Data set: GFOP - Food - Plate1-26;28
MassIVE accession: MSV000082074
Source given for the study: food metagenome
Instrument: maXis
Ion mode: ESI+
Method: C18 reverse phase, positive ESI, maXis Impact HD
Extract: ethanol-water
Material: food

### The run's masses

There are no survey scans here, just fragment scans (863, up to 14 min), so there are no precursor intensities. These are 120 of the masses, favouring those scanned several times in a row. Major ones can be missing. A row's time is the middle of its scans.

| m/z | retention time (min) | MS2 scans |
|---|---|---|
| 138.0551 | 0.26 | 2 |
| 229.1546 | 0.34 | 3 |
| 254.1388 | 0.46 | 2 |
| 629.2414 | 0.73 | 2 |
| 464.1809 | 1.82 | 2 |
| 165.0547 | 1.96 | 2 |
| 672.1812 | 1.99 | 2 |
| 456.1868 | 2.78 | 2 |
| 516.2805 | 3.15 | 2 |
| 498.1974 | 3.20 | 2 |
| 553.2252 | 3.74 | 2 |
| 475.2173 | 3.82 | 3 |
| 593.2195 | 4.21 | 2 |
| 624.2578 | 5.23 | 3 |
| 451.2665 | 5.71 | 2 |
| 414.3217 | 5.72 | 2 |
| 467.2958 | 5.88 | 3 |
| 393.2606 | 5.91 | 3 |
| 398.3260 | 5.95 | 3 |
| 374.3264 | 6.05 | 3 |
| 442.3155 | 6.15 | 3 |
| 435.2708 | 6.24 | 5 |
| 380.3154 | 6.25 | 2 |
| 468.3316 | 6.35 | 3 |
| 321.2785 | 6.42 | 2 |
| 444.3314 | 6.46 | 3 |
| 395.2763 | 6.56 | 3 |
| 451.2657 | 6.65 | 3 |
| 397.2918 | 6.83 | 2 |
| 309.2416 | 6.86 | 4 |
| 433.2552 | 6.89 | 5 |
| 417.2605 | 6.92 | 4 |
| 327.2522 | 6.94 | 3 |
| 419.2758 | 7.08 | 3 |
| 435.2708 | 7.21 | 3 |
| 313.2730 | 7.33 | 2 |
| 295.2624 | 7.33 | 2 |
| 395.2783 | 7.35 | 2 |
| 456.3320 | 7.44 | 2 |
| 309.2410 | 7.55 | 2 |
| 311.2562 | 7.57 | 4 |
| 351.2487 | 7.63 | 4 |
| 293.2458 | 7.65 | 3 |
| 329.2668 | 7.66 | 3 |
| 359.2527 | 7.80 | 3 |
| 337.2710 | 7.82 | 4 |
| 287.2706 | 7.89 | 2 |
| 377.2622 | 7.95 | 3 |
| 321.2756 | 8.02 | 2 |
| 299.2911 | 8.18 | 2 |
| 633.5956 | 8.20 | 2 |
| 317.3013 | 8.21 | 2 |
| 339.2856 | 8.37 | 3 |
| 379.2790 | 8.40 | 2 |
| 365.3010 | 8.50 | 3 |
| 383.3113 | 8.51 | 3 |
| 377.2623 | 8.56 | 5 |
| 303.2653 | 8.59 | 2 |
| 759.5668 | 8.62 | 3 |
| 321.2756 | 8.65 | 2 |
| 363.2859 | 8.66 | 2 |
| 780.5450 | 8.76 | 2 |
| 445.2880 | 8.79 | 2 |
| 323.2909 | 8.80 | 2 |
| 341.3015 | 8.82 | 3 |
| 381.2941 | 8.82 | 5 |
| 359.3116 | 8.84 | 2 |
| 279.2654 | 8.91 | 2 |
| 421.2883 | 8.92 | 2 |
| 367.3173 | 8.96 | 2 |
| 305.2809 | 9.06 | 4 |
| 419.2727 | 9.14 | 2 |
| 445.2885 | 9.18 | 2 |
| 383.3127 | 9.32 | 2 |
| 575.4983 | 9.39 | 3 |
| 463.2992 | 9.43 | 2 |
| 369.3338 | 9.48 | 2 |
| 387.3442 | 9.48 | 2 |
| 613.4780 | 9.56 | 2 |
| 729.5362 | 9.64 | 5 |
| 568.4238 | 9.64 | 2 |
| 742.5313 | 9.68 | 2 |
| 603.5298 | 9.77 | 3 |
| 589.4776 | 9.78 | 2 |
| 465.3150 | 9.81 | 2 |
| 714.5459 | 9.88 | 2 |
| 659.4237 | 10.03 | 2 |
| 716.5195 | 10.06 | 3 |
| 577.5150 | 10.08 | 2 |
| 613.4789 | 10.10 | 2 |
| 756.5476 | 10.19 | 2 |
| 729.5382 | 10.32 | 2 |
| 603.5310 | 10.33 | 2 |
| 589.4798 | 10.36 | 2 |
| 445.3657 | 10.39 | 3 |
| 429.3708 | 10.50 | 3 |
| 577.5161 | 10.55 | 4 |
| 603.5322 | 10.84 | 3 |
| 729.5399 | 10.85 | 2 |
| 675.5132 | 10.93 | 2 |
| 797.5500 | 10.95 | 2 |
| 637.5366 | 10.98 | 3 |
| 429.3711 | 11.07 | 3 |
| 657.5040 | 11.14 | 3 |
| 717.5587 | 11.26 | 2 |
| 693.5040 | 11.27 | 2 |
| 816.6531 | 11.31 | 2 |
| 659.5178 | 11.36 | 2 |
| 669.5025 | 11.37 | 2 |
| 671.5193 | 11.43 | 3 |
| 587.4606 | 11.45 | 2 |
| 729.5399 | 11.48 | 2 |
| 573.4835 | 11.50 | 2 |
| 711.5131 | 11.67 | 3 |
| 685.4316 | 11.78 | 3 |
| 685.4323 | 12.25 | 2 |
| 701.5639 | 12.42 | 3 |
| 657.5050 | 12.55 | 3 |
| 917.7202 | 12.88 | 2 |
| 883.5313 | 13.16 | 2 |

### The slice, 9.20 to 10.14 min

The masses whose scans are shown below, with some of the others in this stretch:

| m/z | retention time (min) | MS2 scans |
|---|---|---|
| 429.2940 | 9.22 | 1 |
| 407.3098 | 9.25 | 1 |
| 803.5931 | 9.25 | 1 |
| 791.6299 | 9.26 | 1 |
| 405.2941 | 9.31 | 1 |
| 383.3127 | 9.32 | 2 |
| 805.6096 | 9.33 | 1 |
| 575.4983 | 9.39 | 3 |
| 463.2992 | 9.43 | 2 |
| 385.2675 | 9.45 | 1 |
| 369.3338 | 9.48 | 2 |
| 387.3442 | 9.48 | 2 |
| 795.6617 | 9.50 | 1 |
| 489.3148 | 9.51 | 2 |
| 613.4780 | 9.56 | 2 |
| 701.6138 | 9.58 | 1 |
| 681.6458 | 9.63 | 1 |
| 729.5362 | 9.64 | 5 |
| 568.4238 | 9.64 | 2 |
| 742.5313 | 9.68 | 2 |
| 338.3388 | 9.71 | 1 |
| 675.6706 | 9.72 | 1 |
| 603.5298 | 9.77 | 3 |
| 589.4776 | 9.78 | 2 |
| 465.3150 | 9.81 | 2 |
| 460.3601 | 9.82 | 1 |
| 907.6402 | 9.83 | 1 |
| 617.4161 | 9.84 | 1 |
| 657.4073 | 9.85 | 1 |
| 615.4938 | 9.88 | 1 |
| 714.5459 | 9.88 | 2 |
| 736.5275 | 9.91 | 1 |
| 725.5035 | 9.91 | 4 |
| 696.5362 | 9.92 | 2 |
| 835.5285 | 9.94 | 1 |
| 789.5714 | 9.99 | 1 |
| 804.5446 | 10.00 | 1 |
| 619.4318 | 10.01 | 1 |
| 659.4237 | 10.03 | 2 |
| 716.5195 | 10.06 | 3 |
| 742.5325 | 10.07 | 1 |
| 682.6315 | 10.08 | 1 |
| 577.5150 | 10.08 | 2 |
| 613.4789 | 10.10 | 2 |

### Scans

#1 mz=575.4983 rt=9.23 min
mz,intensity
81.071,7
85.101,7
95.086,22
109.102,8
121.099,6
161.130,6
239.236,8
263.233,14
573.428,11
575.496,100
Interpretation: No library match. Formula: undetermined. By mass alone: 109.102 C8H13+, 95.086 C7H11+, 85.101 C6H13+, 81.071 C6H9+.

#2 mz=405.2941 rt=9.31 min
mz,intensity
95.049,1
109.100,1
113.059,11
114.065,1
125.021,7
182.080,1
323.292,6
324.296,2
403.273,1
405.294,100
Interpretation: Likely formula C23H42O4 ([M+Na]+, ion C23H42NaO4+). This ion alone may not settle the call. Confidence 0.79.
Annotated peaks:
  405.294 = precursor
  125.021 = C4H6NaO3+
  113.059 = C6H9O2+
  95.049 = C6H7O+

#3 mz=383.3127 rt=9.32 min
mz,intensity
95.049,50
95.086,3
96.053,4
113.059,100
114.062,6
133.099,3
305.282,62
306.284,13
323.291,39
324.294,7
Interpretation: Comes out with scan 2, and together they fit one molecule, C23H42O4, as [M+Na]+ there and [M+H]+ here. So this ion is probably C23H43O4+.
Possible structures for C23H42O4 [M+H]+ (probability):
  [(E)-2-hydroxy-4-oxohenicos-5-enyl] acetate, CCCCCCCCCCCCCCCC=CC(=O)CC(O)COC(C)=O 0.31
  [(2R,3R,4R)-4-hexadecyl-2-methyl-5-oxooxolan-3-yl] acetate, CCCCCCCCCCCCCCCCC1C(=O)OC(C)C1OC(C)=O 0.04
  Plakevulin A, CCCCCCCCCCCCCCCCC1(O)C=CC(O)C1C(=O)OC 0.04
  not listed 0.61
Annotated peaks:
  323.291 = C21H39O2+ loss of C2H4O2
  305.282 = C21H37O+ loss of C2H6O3
  113.059 = C6H9O2+
  95.049 = C6H7O+

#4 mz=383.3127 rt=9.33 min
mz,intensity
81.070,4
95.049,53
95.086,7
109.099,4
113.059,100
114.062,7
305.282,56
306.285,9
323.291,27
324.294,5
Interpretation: Comes out with scan 2, and the two masses fit one molecule, C23H42O4, as [M+Na]+ there and [M+H]+ here. So this ion is probably C23H43O4+.
Possible structures for C23H42O4 [M+H]+ (probability):
  [(E)-2-hydroxy-4-oxohenicos-5-enyl] acetate, CCCCCCCCCCCCCCCC=CC(=O)CC(O)COC(C)=O 0.31
  [(2R,3R,4R)-4-hexadecyl-2-methyl-5-oxooxolan-3-yl] acetate, CCCCCCCCCCCCCCCCC1C(=O)OC(C)C1OC(C)=O 0.04
  Plakevulin A, CCCCCCCCCCCCCCCCC1(O)C=CC(O)C1C(=O)OC 0.04
  not listed 0.61
Annotated peaks:
  305.282 = C21H37O+ loss of C2H6O3
  113.059 = C6H9O2+
  95.086 = C7H11+
  95.049 = C6H7O+

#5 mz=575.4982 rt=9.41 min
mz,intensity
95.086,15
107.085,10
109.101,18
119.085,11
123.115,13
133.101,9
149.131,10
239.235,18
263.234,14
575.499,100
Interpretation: Likely formula C37H68O5 ([M+H-H2O]+, ion C37H67O4+). Confidence 0.91.
Annotated peaks:
  575.499 = precursor
  263.234 = C18H31O+
  239.235 = C16H31O+
  133.101 = C10H13+
  123.115 = C9H15+
  119.085 = C9H11+
  109.101 = C8H13+
  107.085 = C8H11+
  95.086 = C7H11+

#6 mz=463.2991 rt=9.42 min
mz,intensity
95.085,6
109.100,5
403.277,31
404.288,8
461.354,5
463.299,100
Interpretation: Composition C25H44NaO6+; not identified further. A better scan would help confirm this.

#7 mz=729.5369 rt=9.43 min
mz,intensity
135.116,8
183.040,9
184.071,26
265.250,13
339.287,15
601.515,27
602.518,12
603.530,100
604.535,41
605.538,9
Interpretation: [M+H]+ of C41H77O8P; a weak lead is CCCCCC=CCC=CCCCCCCCC(=O)OC(COC(=O)CCCCCCCCCCCCCCCCC)COP(=O)(O)OCC or something close to it. Confidence 0.61.
Annotated peaks:
  339.287 = C21H39O3+
  265.250 = C18H33O+
  135.116 = C10H15+

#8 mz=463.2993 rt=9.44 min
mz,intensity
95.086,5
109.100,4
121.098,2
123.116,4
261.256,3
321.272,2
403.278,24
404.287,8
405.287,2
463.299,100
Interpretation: Tentative composition C25H44NaO6+.
Annotated peaks:
  463.299 = precursor
  403.278 = C23H40NaO4+ loss of C2H4O2
  95.086 = C7H11+

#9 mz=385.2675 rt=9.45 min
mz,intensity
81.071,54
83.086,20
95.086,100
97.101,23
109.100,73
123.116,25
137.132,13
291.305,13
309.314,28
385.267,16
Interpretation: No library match. Formula candidates: C24H37N2S+, score 0.30; C20H37N2O5+, score 0.17. By mass alone: 97.101 C7H13+, 95.086 C7H11+, 83.086 C6H11+, 81.071 C6H9+.

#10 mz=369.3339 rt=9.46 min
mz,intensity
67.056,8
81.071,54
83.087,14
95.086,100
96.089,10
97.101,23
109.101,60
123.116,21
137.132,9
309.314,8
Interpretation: Composition C23H45O3+; not identified further. Confidence 1.00.
Annotated peaks:
  309.314 = C21H41O+ loss of C2H4O2
  137.132 = C10H17+
  123.116 = C9H15+
  109.101 = C8H13+
  97.101 = C7H13+
  95.086 = C7H11+
  83.087 = C6H11+
  81.071 = C6H9+

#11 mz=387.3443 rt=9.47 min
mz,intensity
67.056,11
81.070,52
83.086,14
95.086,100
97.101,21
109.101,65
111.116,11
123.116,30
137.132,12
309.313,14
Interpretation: Likely formula C23H46O4 ([M+H]+, ion C23H47O4+). Confidence 0.98.
Possible structures for C23H46O4 [M+H]+ (probability):
  CCCCCCCCCCCCCCCCCC(O)CC(O)COC(C)=O (in silico) 0.11
  not listed 0.89
Annotated peaks:
  309.313 = C21H41O+ loss of C2H6O3
  137.132 = C10H17+
  123.116 = C9H15+
  111.116 = C8H15+
  109.101 = C8H13+
  97.101 = C7H13+
  95.086 = C7H11+
  83.086 = C6H11+
  81.070 = C6H9+
  67.056 = C5H7+

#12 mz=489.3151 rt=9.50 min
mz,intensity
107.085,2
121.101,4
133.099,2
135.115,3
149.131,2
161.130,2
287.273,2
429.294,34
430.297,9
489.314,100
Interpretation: Likely formula C27H46O6 ([M+Na]+, ion C27H46NaO6+). A better scan would help confirm this. Confidence 0.85.
Possible structures for C27H46O6 [M+Na]+ (probability):
  CC(=O)OCCC(CCCC1(C)C(C)CCC2(C)C(COC(C)=O)CCCC12)COC(C)=O (in silico) 0.09
  CC(=O)OCCC(C)CCC1(C)C(C)C(OC(C)=O)C(OC(C)=O)C2C(C)(C)CCCC21C (in silico) 0.04
  not listed 0.87
Annotated peaks:
  489.314 = precursor
  429.294 = C25H42NaO4+ loss of C2H4O2
  107.085 = C8H11+

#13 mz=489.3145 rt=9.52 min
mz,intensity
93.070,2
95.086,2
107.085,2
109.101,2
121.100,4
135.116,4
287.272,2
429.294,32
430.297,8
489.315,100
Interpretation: Likely formula C27H46O6 ([M+Na]+, ion C27H46NaO6+). A better scan would help confirm this. Confidence 0.76.
Possible structures for C27H46O6 [M+Na]+ (probability):
  CC(=O)OCCC(CCCC1(C)C(C)CCC2(C)C(COC(C)=O)CCCC12)COC(C)=O (in silico) 0.08
  CC(=O)OCCC(C)CCC1(C)C(C)C(OC(C)=O)C(OC(C)=O)C2C(C)(C)CCCC21C (in silico) 0.04
  not listed 0.88
Annotated peaks:
  489.315 = precursor
  429.294 = C25H42NaO4+ loss of C2H4O2
  109.101 = C8H13+
  107.085 = C8H11+
  95.086 = C7H11+
  93.070 = C7H9+

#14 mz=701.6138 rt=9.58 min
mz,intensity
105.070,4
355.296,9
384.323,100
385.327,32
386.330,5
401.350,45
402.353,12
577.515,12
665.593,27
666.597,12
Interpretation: Tentative composition C44H81N2O4+. Confidence 0.67. Likely class: Fatty Acyls.
Possible structures for C44H80N2O4 [M+H]+ (probability):
  CCCCCCC(O)CCCCCCCCCCC(=O)NCc1cccc(CNC(=O)CCCCCCCCCCC(O)CCCCCC)c1 0.28
  CCCCCCC(O)CCCCCCCCCCC(=O)NCc1ccc(CNC(=O)CCCCCCCCCCC(O)CCCCCC)cc1 0.17
  CCCCCCCC(O)CCCCCCCCCC(=O)NCc1cccc(CNC(=O)CCCCCCCCCC(O)CCCCCCC)c1 0.03
  not listed 0.52
Annotated peaks:
  665.593 = C44H77N2O2+ loss of 2 H2O
  577.515 = C37H69O4+
  105.070 = C8H9+

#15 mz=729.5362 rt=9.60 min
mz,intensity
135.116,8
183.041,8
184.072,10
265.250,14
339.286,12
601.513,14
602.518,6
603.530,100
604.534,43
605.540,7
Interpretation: Likely formula C41H77O8P ([M+H]+, ion C41H78O8P+). Confidence 0.92. Likely class: Glycerophospholipids.
Annotated peaks:
  339.286 = C21H39O3+
  265.250 = C18H33O+
  183.041 = C5H12O5P+
  135.116 = C10H15+

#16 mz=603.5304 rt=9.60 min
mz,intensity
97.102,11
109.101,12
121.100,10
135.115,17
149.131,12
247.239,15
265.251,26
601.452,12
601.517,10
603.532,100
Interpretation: Likely formula C39H72O5 ([M+H-H2O]+, ion C39H71O4+). Confidence 0.70.
Annotated peaks:
  603.532 = precursor
  265.251 = C18H33O+
  149.131 = C11H17+
  135.115 = C10H15+
  121.100 = C9H13+
  109.101 = C8H13+
  97.102 = C7H13+

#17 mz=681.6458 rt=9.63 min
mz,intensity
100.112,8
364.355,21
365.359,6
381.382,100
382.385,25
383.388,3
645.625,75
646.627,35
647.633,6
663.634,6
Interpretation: [M+H]+ of C42H84N2O4; a weak lead is CCCCCCC(O)CCCCCCCCCCC(=O)NCCCCCCNC(=O)CCCCCCCCCCC(O)CCCCCC or something close to it. Confidence 0.51. Likely class: Fatty Acyls.
Annotated peaks:
  663.634 = C42H83N2O3+ loss of H2O
  645.625 = C42H81N2O2+ loss of 2 H2O
  381.382 = C24H49N2O+
  364.355 = C24H46NO+
  100.112 = C6H14N+

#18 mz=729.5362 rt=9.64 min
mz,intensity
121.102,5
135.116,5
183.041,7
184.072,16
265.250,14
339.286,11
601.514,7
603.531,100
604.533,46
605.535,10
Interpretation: Likely formula C41H77O8P ([M+H]+, ion C41H78O8P+). Confidence 0.92.
Annotated peaks:
  339.286 = C21H39O3+
  265.250 = C18H33O+
  183.041 = C5H12O5P+
  135.116 = C10H15+
  121.102 = C9H13+

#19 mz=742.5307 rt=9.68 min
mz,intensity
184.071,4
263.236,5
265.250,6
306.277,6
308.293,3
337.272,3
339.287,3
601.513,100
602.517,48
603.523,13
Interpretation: Likely formula C41H76NO8P ([M+H]+, ion C41H77NO8P+). A better scan would help confirm this. Confidence 0.80.
Annotated peaks:
  306.277 = C20H36NO+
  263.236 = C18H31O+

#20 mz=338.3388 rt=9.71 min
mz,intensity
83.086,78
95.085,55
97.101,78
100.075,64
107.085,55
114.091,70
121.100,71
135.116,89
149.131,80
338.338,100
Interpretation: Tentative composition C22H44NO+. Confidence 0.80.
Annotated peaks:
  338.338 = precursor
  135.116 = C10H15+
  121.100 = C9H13+
  114.091 = C6H12NO+
  107.085 = C8H11+
  100.075 = C5H10NO+
  97.101 = C7H13+
  95.085 = C7H11+
  83.086 = C6H11+

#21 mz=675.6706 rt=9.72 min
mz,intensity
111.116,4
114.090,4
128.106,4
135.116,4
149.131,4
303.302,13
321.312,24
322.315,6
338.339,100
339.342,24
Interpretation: Composition C44H87N2O2+; not identified further. Confidence 1.00.
Annotated peaks:
  338.339 = C22H44NO+
  135.116 = C10H15+
  128.106 = C7H14NO+
  111.116 = C8H15+

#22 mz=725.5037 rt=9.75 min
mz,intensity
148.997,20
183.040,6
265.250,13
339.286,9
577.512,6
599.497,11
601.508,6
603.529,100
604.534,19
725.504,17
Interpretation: Likely formula C41H73O8P ([M+H]+, ion C41H74O8P+). A better scan would help confirm this. Confidence 0.71.
Possible structures for C41H73O8P [M+H]+ (probability):
  CCCCCC=CCC=CCCCCCCCC(=O)OCC(COP(=O)(O)OCC)OC(=O)CCCCCCCC=CCC=CCCCCC 0.29
  CCC=CCC=CCC=CCCCCCCCCCC(=O)OC(COC(=O)CCCCCCCC=CCCCCCC)COP(=O)(O)OCC 0.05
  not listed 0.66
Annotated peaks:
  725.504 = precursor
  339.286 = C21H39O3+
  265.250 = C18H33O+
  183.040 = C5H12O5P+

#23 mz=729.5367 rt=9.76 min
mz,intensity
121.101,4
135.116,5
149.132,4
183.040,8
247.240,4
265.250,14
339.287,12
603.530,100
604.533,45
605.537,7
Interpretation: Likely formula C41H77O8P ([M+H]+, ion C41H78O8P+). Confidence 0.92.
Annotated peaks:
  339.287 = C21H39O3+
  265.250 = C18H33O+
  247.240 = C18H31+
  183.040 = C5H12O5P+
  149.132 = C11H17+
  135.116 = C10H15+
  121.101 = C9H13+

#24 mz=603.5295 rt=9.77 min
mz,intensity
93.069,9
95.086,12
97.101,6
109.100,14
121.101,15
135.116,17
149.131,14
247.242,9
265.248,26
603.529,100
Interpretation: Composition C39H71O4+; not identified further. Confidence 1.00.
Annotated peaks:
  247.242 = C18H31+
  149.131 = C11H17+
  135.116 = C10H15+
  121.101 = C9H13+
  109.100 = C8H13+
  97.101 = C7H13+
  95.086 = C7H11+
  93.069 = C7H9+

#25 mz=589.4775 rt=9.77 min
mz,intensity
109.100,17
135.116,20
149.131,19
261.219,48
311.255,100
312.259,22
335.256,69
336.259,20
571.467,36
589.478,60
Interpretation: Likely formula C37H64O5 ([M+H]+, ion C37H65O5+). A better scan would help confirm this. Confidence 0.88.
Annotated peaks:
  589.478 = precursor
  571.467 = C37H63O4+ loss of H2O
  335.256 = C21H35O3+
  311.255 = C19H35O3+
  261.219 = C18H29O+
  149.131 = C11H17+
  135.116 = C10H15+
  109.100 = C8H13+

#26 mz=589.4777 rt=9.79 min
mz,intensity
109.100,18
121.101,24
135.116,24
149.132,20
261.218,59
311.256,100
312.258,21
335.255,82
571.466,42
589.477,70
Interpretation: Likely formula C37H64O5 ([M+H]+, ion C37H65O5+). A better scan would help confirm this. Confidence 0.89.
Annotated peaks:
  589.477 = precursor
  571.466 = C37H63O4+ loss of H2O
  335.255 = C21H35O3+
  311.256 = C19H35O3+
  149.132 = C11H17+
  135.116 = C10H15+
  121.101 = C9H13+
  109.100 = C8H13+

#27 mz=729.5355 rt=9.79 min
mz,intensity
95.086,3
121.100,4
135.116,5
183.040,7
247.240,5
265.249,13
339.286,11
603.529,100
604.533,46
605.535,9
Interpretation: Likely formula C41H77O8P ([M+H]+, ion C41H78O8P+). Confidence 0.92.
Annotated peaks:
  339.286 = C21H39O3+
  247.240 = C18H31+
  135.116 = C10H15+

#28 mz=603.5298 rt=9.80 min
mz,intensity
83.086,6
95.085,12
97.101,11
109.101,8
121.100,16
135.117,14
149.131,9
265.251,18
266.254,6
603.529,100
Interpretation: Likely formula C39H72O5 ([M+H-H2O]+, ion C39H71O4+). Confidence 0.93.
Annotated peaks:
  603.529 = precursor
  265.251 = C18H33O+
  149.131 = C11H17+
  135.117 = C10H15+
  121.100 = C9H13+
  109.101 = C8H13+
  97.101 = C7H13+
  95.085 = C7H11+
  83.086 = C6H11+

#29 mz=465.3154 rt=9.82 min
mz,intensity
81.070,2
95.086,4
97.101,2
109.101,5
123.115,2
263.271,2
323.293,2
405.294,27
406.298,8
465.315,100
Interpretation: Likely formula C25H46O6 ([M+Na]+, ion C25H46NaO6+). Confidence 0.98.
Annotated peaks:
  465.315 = precursor
  405.294 = C23H42NaO4+ loss of C2H4O2
  97.101 = C7H13+
  95.086 = C7H11+
  81.070 = C6H9+

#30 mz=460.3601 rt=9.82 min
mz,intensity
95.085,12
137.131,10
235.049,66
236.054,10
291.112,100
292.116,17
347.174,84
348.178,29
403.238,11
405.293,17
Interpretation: Appears at about the same time as scan 29, and together they fit one molecule, C25H46O6, as [M+Na]+ there and [M+NH4]+ here. So this ion is probably C25H50NO6+.

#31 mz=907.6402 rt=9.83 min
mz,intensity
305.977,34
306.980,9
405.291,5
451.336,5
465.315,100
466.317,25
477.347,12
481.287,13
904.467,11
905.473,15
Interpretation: Comes out with scan 29, and together they fit one molecule, C25H46O6, as [M+Na]+ there and [2M+Na]+ here. So this ion is probably C50H92NaO12+.

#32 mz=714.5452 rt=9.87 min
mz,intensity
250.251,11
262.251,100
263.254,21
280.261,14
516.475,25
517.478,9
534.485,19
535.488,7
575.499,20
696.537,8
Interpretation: Tentatively the lipid HexCer 34:2;O3 (C40H75NO9, [M+H]+). Confidence 0.54.
Annotated peaks:
  696.537 = C40H74NO8+ loss of H2O
  575.499 = C37H67O4+
  534.485 = C34H64NO3+
  516.475 = C34H62NO2+
  280.261 = C18H34NO+
  262.251 = C18H32N+
  250.251 = C17H32N+

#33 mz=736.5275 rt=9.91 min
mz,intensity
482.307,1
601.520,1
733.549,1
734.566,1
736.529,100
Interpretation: Elutes with scan 32, and the two masses fit one molecule, C40H75NO9, as [M+H]+ there and [M+Na]+ here. From this scan alone: Tentative composition C42H75NO7P+. A better scan would help confirm this.

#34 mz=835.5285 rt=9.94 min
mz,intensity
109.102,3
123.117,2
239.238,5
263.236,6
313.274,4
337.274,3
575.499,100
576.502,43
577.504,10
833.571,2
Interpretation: Tentatively the lipid PI 34:2 (C43H79O13P, [M+H]+). Confidence 0.62.
Annotated peaks:
  313.274 = C19H37O3+
  263.236 = C18H31O+
  239.238 = C16H31O+

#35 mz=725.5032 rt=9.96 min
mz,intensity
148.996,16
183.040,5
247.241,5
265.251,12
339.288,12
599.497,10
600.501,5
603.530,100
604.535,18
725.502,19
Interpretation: Likely formula C41H73O8P ([M+H]+, ion C41H74O8P+). A better scan would help confirm this. Confidence 0.72.
Annotated peaks:
  339.288 = C21H39O3+
  265.251 = C18H33O+
  247.241 = C18H31+
  183.040 = C5H12O5P+

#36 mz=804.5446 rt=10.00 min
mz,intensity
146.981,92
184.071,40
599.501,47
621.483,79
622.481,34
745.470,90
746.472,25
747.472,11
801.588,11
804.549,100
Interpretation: Tentative composition C44H80NNaO8P+. Confidence 0.77.
Annotated peaks:
  804.549 = precursor
  745.470 = C41H71NaO8P+ loss of C3H9N
  146.981 = C2H5NaO4P+

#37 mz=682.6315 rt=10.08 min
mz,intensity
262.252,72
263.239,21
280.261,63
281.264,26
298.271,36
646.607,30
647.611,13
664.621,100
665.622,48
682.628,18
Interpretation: Likely formula C42H83NO5 ([M+H]+, ion C42H84NO5+). Confidence 0.98.
Annotated peaks:
  682.628 = precursor
  664.621 = C42H82NO4+ loss of H2O
  646.607 = C42H80NO3+ loss of 2 H2O
  280.261 = C18H34NO+
  263.239 = C18H31O+
  262.252 = C18H32N+

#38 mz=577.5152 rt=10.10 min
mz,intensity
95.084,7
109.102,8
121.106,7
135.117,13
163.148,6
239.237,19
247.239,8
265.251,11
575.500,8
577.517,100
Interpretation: Tentative composition C37H69O4+.
Annotated peaks:
  577.517 = precursor
  265.251 = C18H33O+
  239.237 = C16H31O+
  163.148 = C12H19+
  135.117 = C10H15+
  109.102 = C8H13+
  95.084 = C7H11+

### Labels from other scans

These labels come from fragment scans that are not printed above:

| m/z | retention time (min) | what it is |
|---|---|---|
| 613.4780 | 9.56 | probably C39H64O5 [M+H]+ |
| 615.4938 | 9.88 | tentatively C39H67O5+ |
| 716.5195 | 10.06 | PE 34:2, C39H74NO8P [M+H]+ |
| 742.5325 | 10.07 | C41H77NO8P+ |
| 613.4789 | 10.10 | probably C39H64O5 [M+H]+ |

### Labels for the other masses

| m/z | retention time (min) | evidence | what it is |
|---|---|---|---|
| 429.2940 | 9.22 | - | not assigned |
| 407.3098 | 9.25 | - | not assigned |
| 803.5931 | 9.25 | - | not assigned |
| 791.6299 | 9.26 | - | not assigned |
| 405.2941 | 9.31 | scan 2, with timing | probably [M+Na]+ of the molecule that gives 383.3127 (C23H42O4) |
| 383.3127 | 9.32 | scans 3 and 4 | probably C23H42O4 [M+H]+ |
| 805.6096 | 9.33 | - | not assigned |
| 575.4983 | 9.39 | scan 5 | probably C37H68O5 [M+H-H2O]+ |
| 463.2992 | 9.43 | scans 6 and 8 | probably C25H44NaO6+ |
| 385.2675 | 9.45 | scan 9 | not assigned |
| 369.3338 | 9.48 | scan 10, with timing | probably [M+H-H2O]+ of the molecule that gives 387.3442 (C23H46O4) |
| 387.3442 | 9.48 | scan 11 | probably C23H46O4 [M+H]+ |
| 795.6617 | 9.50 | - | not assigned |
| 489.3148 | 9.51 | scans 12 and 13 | probably C27H46O6 [M+Na]+ |
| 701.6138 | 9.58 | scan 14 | tentatively C44H81N2O4+ |
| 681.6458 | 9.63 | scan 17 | tentatively CCCCCCC(O)CCCCCCCCCCC(=O)NCCCCCCNC(=O)CCCCCCCCCCC(O)CCCCCC or an isomer, C42H84N2O4 [M+H]+, usually a lab contaminant |
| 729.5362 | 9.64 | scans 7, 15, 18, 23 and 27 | tentatively CCCCCC=CCC=CCCCCCCCC(=O)OC(COC(=O)CCCCCCCCCCCCCCCCC)COP(=O)(O)OCC or an isomer, C41H77O8P [M+H]+ |
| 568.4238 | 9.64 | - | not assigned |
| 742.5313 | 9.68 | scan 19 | probably C41H76NO8P [M+H]+ |
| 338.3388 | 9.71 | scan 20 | tentatively C22H44NO+ |
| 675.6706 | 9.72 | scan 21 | C44H87N2O2+ |
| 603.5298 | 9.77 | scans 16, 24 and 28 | probably C39H72O5 [M+H-H2O]+ |
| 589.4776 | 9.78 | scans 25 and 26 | probably C37H64O5 [M+H]+ |
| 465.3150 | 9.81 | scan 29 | probably C25H46O6 [M+Na]+ |
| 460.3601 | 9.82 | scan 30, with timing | probably [M+NH4]+ of the molecule that gives 465.3150 (C25H46O6) |
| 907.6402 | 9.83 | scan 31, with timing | probably [2M+Na]+ of the molecule that gives 465.3150 (C25H46O6) |
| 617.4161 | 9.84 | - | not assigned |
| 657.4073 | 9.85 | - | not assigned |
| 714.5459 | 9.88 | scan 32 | tentatively HexCer 34:2;O3, C40H75NO9 [M+H]+ |
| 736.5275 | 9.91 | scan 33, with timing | tentatively C42H75NO7P+, though it may just be [M+Na]+ of the molecule that gives 714.5459 (tentatively HexCer 34:2;O3) |
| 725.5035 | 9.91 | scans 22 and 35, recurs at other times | probably C41H73O8P [M+H]+ (perhaps background, or a peak's tail) |
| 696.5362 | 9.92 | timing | probably [M+H-H2O]+ of the molecule that gives 714.5459 (tentatively HexCer 34:2;O3) |
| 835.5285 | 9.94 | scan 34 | tentatively PI 34:2, C43H79O13P [M+H]+ |
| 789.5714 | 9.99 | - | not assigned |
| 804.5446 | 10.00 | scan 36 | tentatively C44H80NNaO8P+ |
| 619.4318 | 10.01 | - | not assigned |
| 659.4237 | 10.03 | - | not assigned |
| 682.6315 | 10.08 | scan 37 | probably C42H83NO5 [M+H]+ |
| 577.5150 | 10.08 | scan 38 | tentatively C37H69O4+ |

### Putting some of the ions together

- At 9.32 min, 2 masses probably come from one molecule, C23H42O4: 383.3127 [M+H]+ and 405.2941 [M+Na]+.
- At 9.48 min, 2 masses probably come from one molecule, C23H46O4: 387.3442 [M+H]+ and 369.3338 [M+H-H2O]+.
- At 9.81 min, 3 masses probably come from one molecule, C25H46O6: 465.3150 [M+Na]+, 460.3601 [M+NH4]+ and 907.6402 [2M+Na]+.
- At 9.88 min, 2 masses probably come from one molecule, tentatively HexCer 34:2;O3 (C40H75NO9): 714.5459 [M+H]+ and 696.5362 [M+H-H2O]+.